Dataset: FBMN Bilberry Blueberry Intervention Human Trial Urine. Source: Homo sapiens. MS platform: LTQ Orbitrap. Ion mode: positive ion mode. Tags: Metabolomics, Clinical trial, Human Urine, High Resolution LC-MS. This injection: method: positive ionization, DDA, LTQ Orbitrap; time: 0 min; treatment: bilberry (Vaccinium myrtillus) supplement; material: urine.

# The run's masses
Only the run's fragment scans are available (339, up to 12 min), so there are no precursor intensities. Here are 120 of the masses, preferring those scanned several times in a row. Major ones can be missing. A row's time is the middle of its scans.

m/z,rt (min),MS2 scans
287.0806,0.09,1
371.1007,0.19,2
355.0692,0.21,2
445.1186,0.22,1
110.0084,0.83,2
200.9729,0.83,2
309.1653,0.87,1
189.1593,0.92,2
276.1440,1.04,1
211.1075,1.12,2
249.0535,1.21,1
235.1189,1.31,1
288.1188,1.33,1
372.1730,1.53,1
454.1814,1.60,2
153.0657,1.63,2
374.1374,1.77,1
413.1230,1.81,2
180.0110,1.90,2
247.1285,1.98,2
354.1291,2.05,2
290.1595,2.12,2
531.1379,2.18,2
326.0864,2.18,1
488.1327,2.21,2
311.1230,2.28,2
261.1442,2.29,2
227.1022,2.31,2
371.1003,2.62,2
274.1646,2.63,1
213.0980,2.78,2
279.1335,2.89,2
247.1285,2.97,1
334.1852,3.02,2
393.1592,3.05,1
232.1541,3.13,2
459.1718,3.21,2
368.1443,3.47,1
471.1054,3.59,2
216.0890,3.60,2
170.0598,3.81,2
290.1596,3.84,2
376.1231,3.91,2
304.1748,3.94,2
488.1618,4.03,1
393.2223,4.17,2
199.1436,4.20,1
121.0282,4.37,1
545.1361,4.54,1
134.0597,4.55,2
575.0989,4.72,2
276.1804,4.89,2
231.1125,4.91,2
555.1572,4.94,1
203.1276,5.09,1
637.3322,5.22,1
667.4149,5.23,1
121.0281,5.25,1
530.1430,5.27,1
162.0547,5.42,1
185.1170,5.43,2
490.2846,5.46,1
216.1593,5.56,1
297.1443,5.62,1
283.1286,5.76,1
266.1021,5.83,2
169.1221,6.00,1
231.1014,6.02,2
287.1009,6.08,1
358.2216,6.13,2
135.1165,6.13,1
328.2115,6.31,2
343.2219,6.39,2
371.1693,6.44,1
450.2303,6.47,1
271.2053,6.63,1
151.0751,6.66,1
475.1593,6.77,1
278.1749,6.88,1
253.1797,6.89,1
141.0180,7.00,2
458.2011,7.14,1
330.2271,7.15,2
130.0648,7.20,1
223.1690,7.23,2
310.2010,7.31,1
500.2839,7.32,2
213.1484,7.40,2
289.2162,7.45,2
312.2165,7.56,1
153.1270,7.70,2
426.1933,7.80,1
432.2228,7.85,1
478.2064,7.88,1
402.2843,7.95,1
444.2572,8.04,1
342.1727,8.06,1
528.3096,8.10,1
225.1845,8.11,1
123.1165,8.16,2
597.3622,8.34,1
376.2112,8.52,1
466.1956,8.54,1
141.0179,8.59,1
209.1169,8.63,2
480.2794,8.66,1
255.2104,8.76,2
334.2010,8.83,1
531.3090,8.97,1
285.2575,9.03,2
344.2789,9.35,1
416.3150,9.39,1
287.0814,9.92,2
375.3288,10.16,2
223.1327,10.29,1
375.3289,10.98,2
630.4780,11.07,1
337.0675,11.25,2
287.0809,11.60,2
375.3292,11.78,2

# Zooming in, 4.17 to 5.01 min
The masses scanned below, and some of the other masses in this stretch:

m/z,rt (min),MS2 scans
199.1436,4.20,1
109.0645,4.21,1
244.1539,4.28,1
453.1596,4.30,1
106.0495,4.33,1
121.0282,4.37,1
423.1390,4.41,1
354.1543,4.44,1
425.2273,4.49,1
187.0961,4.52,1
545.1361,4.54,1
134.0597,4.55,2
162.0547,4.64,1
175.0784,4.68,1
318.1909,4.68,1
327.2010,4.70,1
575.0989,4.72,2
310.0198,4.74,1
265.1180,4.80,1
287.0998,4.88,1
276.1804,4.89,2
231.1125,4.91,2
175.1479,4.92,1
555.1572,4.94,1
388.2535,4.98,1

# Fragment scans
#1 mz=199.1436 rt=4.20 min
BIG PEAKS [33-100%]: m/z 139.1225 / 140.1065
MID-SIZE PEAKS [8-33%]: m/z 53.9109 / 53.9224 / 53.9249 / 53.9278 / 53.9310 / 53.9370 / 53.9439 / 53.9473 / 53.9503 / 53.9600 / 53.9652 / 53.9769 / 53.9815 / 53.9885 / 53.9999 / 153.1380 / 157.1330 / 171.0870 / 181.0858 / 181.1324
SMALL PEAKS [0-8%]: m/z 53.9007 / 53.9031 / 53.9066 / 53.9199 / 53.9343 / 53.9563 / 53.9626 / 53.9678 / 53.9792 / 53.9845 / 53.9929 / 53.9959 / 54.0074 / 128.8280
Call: Ion C10H19N2O2+, likely [M+H]+ of C10H18N2O2; structure open. Much of the strong signal is not assigned to this ion.

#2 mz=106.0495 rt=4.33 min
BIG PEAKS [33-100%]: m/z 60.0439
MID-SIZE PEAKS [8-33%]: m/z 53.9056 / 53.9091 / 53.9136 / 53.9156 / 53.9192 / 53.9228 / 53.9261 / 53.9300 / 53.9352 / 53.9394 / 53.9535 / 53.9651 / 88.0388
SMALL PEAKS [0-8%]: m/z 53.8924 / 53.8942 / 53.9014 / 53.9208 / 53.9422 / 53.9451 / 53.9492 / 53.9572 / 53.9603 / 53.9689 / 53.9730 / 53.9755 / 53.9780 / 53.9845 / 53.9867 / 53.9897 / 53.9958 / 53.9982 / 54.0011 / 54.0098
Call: [M+H]+ of C3H7NO3; best candidate, uncertain: SERINE, NC(CO)C(=O)O. Estimated probability 0.57.
Fragment ions: 53.9982 C2NO+; 60.0439 C2H6NO+ loss of CH2O2; 88.0388 C3H6NO2+ loss of H2O
Possible structures for C3H7NO3 [M+H]+ (probability): SERINE, NC(CO)C(=O)O (0.57); none of these (0.43)

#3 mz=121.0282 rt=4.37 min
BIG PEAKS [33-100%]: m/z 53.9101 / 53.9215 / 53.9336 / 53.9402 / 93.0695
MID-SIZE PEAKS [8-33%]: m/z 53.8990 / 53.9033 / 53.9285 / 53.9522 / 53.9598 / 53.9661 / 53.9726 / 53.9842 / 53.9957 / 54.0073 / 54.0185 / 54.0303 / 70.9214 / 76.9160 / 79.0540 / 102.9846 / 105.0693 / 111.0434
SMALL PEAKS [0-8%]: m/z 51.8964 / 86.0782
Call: Ion formula probably C7H5O2+. This ion alone may not settle the call. Much of the strong signal is not assigned to this ion.

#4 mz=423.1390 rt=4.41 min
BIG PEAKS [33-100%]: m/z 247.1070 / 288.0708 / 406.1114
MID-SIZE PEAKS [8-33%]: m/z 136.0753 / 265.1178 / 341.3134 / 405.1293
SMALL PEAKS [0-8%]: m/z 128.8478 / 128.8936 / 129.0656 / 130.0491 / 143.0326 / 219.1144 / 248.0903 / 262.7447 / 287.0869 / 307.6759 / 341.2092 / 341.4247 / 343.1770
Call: The ion is best explained as C19H23N2O9+.
Fragment ions: 129.0656 C5H9N2O2+; 130.0491 C5H8NO3+; 136.0753 C8H10NO+; 143.0326 C6H7O4+; 247.1070 C13H15N2O3+; 248.0903 C13H14NO4+; 265.1178 C13H17N2O4+; 287.0869 C11H15N2O7+; 288.0708 C11H14NO8+; 405.1293 C19H21N2O8+ loss of H2O; 406.1114 C19H20NO9+ loss of NH3

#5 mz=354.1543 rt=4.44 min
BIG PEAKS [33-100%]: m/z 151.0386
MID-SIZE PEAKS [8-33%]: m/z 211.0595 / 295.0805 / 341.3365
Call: Ion formula probably C17H24NO7+. A better scan would help confirm this. Estimated probability 0.80.
Fragment ions: 151.0386 C8H7O3+; 211.0595 C10H11O5+; 295.0805 C14H15O7+ loss of C3H9N

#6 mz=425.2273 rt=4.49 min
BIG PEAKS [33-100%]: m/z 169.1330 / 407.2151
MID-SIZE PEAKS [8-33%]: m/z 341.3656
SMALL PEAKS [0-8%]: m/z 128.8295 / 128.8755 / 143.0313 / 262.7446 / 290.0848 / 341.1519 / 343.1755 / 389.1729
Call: Precursor loses H2O to 407.2151.

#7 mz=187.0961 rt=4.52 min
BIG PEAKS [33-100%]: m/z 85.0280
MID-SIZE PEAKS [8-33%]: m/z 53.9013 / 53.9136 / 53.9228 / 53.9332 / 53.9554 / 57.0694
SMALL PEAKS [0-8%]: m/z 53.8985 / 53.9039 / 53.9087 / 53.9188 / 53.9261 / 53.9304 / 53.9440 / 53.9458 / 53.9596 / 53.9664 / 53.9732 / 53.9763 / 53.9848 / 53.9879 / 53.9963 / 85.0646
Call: Ion formula probably C9H15O4+. Estimated probability 0.84.
Fragment ions: 57.0694 C4H9+; 85.0280 C4H5O2+; 85.0646 C5H9O+

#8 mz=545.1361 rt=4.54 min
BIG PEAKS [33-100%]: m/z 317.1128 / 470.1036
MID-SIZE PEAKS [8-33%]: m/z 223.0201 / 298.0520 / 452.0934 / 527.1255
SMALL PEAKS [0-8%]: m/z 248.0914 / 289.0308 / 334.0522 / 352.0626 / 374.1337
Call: Ion C21H29N4O9S2+, likely [M+H]+ of C21H28N4O9S2; structure open. Estimated probability 0.88.
Fragment ions: 248.0914 C13H14NO4+; 452.0934 C19H22N3O6S2+ loss of C2H7NO3; 470.1036 C19H24N3O7S2+ loss of C2H5NO2; 527.1255 C21H27N4O8S2+ loss of H2O
Possible structures for C21H28N4O9S2 [M+H]+ (probability): NC(CSSCC(NC(=O)CCC(NC(=O)Cc1ccccc1)C(=O)O)C(=O)NCC(=O)O)C(=O)O (in silico) (0.17); none of these (0.83)

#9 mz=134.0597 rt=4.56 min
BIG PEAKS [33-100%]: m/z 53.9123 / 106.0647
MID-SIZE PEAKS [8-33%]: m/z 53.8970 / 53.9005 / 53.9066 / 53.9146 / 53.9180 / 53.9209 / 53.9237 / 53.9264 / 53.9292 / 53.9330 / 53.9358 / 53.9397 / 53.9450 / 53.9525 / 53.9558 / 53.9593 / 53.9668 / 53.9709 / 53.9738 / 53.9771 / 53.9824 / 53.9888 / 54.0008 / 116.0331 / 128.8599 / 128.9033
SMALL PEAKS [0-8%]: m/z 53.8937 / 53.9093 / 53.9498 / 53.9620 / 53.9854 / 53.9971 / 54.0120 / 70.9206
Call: Ion C8H8NO+, likely [M+H]+ of C8H7NO; structure open. Much of the strong signal is not assigned to this ion.

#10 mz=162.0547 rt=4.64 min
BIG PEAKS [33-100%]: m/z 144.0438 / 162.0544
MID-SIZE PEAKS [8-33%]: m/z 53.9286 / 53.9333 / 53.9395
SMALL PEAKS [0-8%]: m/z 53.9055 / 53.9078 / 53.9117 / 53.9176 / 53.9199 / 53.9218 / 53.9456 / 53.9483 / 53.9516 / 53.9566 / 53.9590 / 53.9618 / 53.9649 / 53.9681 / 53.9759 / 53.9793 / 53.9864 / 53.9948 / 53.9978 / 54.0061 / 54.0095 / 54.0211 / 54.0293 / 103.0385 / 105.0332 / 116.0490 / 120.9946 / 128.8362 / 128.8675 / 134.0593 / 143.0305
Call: Ion C9H8NO2+, likely [M+H]+ of C9H7NO2; structure open.

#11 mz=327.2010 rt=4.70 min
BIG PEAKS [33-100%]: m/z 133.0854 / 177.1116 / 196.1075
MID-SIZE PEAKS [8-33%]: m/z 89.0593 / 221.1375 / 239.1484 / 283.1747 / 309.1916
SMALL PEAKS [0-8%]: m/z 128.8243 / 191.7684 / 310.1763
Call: Likely heptaethylene glycol, OCCOCCOCCOCCOCCOCCOCCO (C14H30O8, [M+H]+). Estimated probability 0.90.
Fragment ions: 89.0593 C4H9O2+ from *CCOCCO; 133.0854 C6H13O3+ from *CCOCCOCCO; 177.1116 C8H17O4+ from *CCOCCOCCOCCO; 221.1375 C10H21O5+ from *CCOCCOCCOCCOCCO; 239.1484 C10H23O6+ from *OCCOCCOCCOCCOCCO; 283.1747 C12H27O7+ loss of C2H4O
Possible structures for C14H30O8 [M+H]+ (probability): heptaethylene glycol, OCCOCCOCCOCCOCCOCCOCCO (0.90); none of these (0.10)

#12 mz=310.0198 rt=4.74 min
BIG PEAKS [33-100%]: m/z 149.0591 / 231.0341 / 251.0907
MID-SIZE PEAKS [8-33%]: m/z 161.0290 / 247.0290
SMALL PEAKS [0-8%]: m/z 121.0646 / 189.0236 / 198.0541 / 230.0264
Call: Ion C13H12NO4S2+, likely [M+H]+ of C13H11NO4S2; structure open. Estimated probability 0.80.
Fragment ions: 121.0646 C8H9O+; 149.0591 C9H9O2+; 161.0290 C9H7NS+•; 198.0541 C12H8NO2+; 230.0264 C12H8NO2S+ loss of CH4O2S; 231.0341 C12H9NO2S+•; 247.0290 C12H9NO3S+•

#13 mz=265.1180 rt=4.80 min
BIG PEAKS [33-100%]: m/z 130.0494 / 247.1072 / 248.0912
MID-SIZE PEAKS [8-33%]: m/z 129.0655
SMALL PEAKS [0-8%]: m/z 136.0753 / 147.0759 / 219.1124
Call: Level 3: C13H16N2O4 | [M+H]+ | Phenylacetylglutamine or isomer | NC(=O)CCC(NC(=O)Cc1ccccc1)C(=O)O.
Fragment ions: 129.0655 C5H9N2O2+; 130.0494 C5H8NO3+; 136.0753 C8H10NO+; 147.0759 C5H11N2O3+; 247.1072 C13H15N2O3+ loss of H2O; 248.0912 C13H14NO4+ loss of NH3

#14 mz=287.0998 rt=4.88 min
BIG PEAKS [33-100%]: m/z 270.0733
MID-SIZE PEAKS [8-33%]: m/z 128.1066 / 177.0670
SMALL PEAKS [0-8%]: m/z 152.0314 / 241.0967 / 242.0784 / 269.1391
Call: Elutes with scan 13, and together they fit one molecule, C13H16N2O4, as [M+H]+ there and [M+Na]+ here. [M+Na]+ of C13H16N2O4; a weak lead is Phenylacetylglutamine, NC(=O)CCC(NC(=O)Cc1ccccc1)C(=O)O or something close to it. Estimated probability 0.65.
Fragment ions: 128.1066 C7H14NO+; 152.0314 C5H7NNaO3+; 242.0784 C12H13NNaO3+ loss of CH3NO; 270.0733 C13H13NNaO4+ loss of NH3
Possible structures for C13H16N2O4 [M+Na]+ (probability): Phenylacetylglutamine, NC(=O)CCC(NC(=O)Cc1ccccc1)C(=O)O (0.43); none of these (0.57)

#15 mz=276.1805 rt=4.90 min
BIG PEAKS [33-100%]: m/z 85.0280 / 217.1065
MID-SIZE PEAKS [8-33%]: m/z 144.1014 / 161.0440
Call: Level 3: CAR 6:0;O | C13H25NO5 | [M+H]+.
Fragment ions: 85.0280 C4H5O2+; 144.1014 C7H14NO2+; 161.0440 C6H9O5+; 217.1065 C10H17O5+ loss of C3H9N

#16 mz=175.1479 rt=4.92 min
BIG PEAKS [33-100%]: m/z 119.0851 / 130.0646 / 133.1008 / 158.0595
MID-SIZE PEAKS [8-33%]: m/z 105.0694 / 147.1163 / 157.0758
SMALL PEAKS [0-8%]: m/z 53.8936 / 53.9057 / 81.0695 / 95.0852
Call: The ion is C13H19+. A better scan would help confirm this. Estimated probability 0.98.
Fragment ions: 81.0695 C6H9+ loss of C7H10; 95.0852 C7H11+ loss of C6H8; 105.0694 C8H9+ loss of C5H10; 119.0851 C9H11+ loss of C4H8; 133.1008 C10H13+ loss of C3H6; 147.1163 C11H15+ loss of C2H4
Possible structures for C13H20O [M+H-H2O]+ (probability): 2,5,5-trimethyl-1,3,6,7-tetrahydronaphthalen-2-ol, CC1(O)CC=C2C(=CCCC2(C)C)C1 (0.11); CC1=CC2=CC(O)CC(C)(C)C2CC1 (in silico) (0.03); none of these (0.86)

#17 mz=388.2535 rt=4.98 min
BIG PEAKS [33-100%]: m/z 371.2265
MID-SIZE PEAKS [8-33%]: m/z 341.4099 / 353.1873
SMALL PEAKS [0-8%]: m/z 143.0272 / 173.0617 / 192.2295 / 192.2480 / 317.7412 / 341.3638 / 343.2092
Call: Likely Octaethylene glycol, OCCOCCOCCOCCOCCOCCOCCOCCO (C16H34O9, [M+NH4]+). Estimated probability 0.81.
Fragment ions: 371.2265 C16H35O9+ loss of NH3
Possible structures for C16H34O9 [M+NH4]+ (probability): Octaethylene glycol, OCCOCCOCCOCCOCCOCCOCCOCCO (0.81); none of these (0.19)

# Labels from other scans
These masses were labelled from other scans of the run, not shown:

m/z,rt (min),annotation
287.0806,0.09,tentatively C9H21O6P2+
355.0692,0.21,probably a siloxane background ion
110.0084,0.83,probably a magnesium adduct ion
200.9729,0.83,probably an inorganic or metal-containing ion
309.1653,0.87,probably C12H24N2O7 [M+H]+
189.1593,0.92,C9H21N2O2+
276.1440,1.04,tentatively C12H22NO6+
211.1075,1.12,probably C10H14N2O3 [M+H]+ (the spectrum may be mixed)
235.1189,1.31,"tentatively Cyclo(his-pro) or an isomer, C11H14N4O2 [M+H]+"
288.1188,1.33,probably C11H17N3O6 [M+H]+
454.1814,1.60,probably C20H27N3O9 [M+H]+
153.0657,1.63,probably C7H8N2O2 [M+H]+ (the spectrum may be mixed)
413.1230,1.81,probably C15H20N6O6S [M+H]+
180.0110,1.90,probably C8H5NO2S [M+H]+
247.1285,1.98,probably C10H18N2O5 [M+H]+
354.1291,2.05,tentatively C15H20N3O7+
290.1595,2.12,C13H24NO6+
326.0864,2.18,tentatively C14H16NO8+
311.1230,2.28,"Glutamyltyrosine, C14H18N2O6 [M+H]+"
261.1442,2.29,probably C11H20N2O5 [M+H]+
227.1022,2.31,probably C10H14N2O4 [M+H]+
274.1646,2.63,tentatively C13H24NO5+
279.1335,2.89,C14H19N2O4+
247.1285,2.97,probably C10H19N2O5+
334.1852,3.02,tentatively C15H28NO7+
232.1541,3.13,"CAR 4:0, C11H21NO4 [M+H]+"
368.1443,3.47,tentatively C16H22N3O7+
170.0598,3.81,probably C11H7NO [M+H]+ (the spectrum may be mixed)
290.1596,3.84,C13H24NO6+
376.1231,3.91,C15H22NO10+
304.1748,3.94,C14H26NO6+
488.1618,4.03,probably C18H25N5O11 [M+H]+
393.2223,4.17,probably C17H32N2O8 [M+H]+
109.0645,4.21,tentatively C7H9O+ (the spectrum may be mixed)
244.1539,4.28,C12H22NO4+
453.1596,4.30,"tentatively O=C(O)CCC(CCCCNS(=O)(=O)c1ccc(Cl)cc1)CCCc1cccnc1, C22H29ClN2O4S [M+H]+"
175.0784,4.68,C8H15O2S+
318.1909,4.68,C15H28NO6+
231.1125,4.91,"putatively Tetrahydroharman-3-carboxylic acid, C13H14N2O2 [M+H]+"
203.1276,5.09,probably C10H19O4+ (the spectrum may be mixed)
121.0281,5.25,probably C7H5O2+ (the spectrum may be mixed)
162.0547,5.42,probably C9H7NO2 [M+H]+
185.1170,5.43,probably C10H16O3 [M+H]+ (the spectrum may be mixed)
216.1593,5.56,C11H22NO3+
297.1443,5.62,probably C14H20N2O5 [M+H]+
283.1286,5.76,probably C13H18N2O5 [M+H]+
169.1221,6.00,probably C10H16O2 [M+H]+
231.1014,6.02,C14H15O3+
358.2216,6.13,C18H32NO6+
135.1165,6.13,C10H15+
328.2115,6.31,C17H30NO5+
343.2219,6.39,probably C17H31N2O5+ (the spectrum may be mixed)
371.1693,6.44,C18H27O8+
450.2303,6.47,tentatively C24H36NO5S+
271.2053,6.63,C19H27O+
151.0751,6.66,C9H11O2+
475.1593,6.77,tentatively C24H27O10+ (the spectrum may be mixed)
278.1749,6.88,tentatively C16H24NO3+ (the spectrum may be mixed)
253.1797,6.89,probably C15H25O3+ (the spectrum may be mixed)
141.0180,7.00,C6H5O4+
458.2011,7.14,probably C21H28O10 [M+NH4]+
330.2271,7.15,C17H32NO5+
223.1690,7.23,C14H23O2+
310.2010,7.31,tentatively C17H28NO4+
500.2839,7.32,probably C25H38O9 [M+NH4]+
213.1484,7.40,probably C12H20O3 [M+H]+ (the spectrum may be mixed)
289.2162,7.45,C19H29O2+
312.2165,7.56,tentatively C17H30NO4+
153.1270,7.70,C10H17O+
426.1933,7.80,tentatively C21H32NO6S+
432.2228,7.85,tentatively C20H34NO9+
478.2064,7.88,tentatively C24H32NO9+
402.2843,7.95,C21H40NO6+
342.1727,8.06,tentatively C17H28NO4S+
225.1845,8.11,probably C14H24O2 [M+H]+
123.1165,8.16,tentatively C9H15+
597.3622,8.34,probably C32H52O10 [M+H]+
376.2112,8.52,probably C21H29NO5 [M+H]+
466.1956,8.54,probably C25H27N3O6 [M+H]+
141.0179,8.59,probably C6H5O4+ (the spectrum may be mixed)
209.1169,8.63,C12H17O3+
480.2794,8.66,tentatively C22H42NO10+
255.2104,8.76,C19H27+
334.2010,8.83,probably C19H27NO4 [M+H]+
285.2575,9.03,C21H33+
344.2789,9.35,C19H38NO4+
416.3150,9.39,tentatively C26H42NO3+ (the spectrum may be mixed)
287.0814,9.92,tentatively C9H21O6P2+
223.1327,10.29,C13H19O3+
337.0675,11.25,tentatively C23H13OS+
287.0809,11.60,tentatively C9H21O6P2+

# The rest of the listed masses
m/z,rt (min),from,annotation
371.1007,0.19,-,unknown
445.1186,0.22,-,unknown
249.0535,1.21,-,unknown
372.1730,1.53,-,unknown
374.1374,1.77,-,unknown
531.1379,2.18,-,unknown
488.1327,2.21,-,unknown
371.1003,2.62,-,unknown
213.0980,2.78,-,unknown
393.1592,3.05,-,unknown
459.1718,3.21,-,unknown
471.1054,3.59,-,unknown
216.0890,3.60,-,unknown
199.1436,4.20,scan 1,probably C10H18N2O2 [M+H]+ (the spectrum may be mixed)
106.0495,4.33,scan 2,"tentatively SERINE, C3H7NO3 [M+H]+"
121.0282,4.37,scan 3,tentatively C7H5O2+ (the spectrum may be mixed)
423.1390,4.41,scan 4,C19H23N2O9+
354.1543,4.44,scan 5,tentatively C17H24NO7+
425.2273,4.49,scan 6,unknown
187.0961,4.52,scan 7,tentatively C9H15O4+
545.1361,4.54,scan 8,probably C21H28N4O9S2 [M+H]+
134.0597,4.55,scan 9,probably C8H7NO [M+H]+ (the spectrum may be mixed)
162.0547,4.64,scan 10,probably C9H7NO2 [M+H]+
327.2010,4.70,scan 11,"likely heptaethylene glycol, C14H30O8 [M+H]+, usually a lab contaminant"
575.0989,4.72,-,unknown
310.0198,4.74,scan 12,probably C13H11NO4S2 [M+H]+
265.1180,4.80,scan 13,"tentatively Phenylacetylglutamine or an isomer, C13H16N2O4 [M+H]+"
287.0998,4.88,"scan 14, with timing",probably [M+Na]+ of the molecule that gives 265.1180 (tentatively Phenylacetylglutamine or an isomer)
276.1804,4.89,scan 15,"CAR 6:0;O, C13H25NO5 [M+H]+"
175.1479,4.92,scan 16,probably C13H19+
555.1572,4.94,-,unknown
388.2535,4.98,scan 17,"likely Octaethylene glycol, C16H34O9 [M+NH4]+, usually a lab contaminant"
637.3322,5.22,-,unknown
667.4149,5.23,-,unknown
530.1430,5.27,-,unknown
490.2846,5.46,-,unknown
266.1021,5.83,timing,probably [M+H-NH3]+ of the molecule that gives 283.1286 (C13H18N2O5)
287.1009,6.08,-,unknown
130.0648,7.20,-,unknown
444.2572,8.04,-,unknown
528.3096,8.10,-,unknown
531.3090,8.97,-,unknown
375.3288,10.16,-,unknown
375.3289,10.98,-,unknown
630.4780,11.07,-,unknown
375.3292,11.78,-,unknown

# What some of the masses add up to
- At 4.80 min, 2 masses probably come from one molecule, tentatively Phenylacetylglutamine or an isomer (C13H16N2O4): 265.1180 [M+H]+ and 287.0998 [M+Na]+.
- At 5.76 min, 2 masses probably come from one molecule, C13H18N2O5: 283.1286 [M+H]+ and 266.1021 [M+H-NH3]+.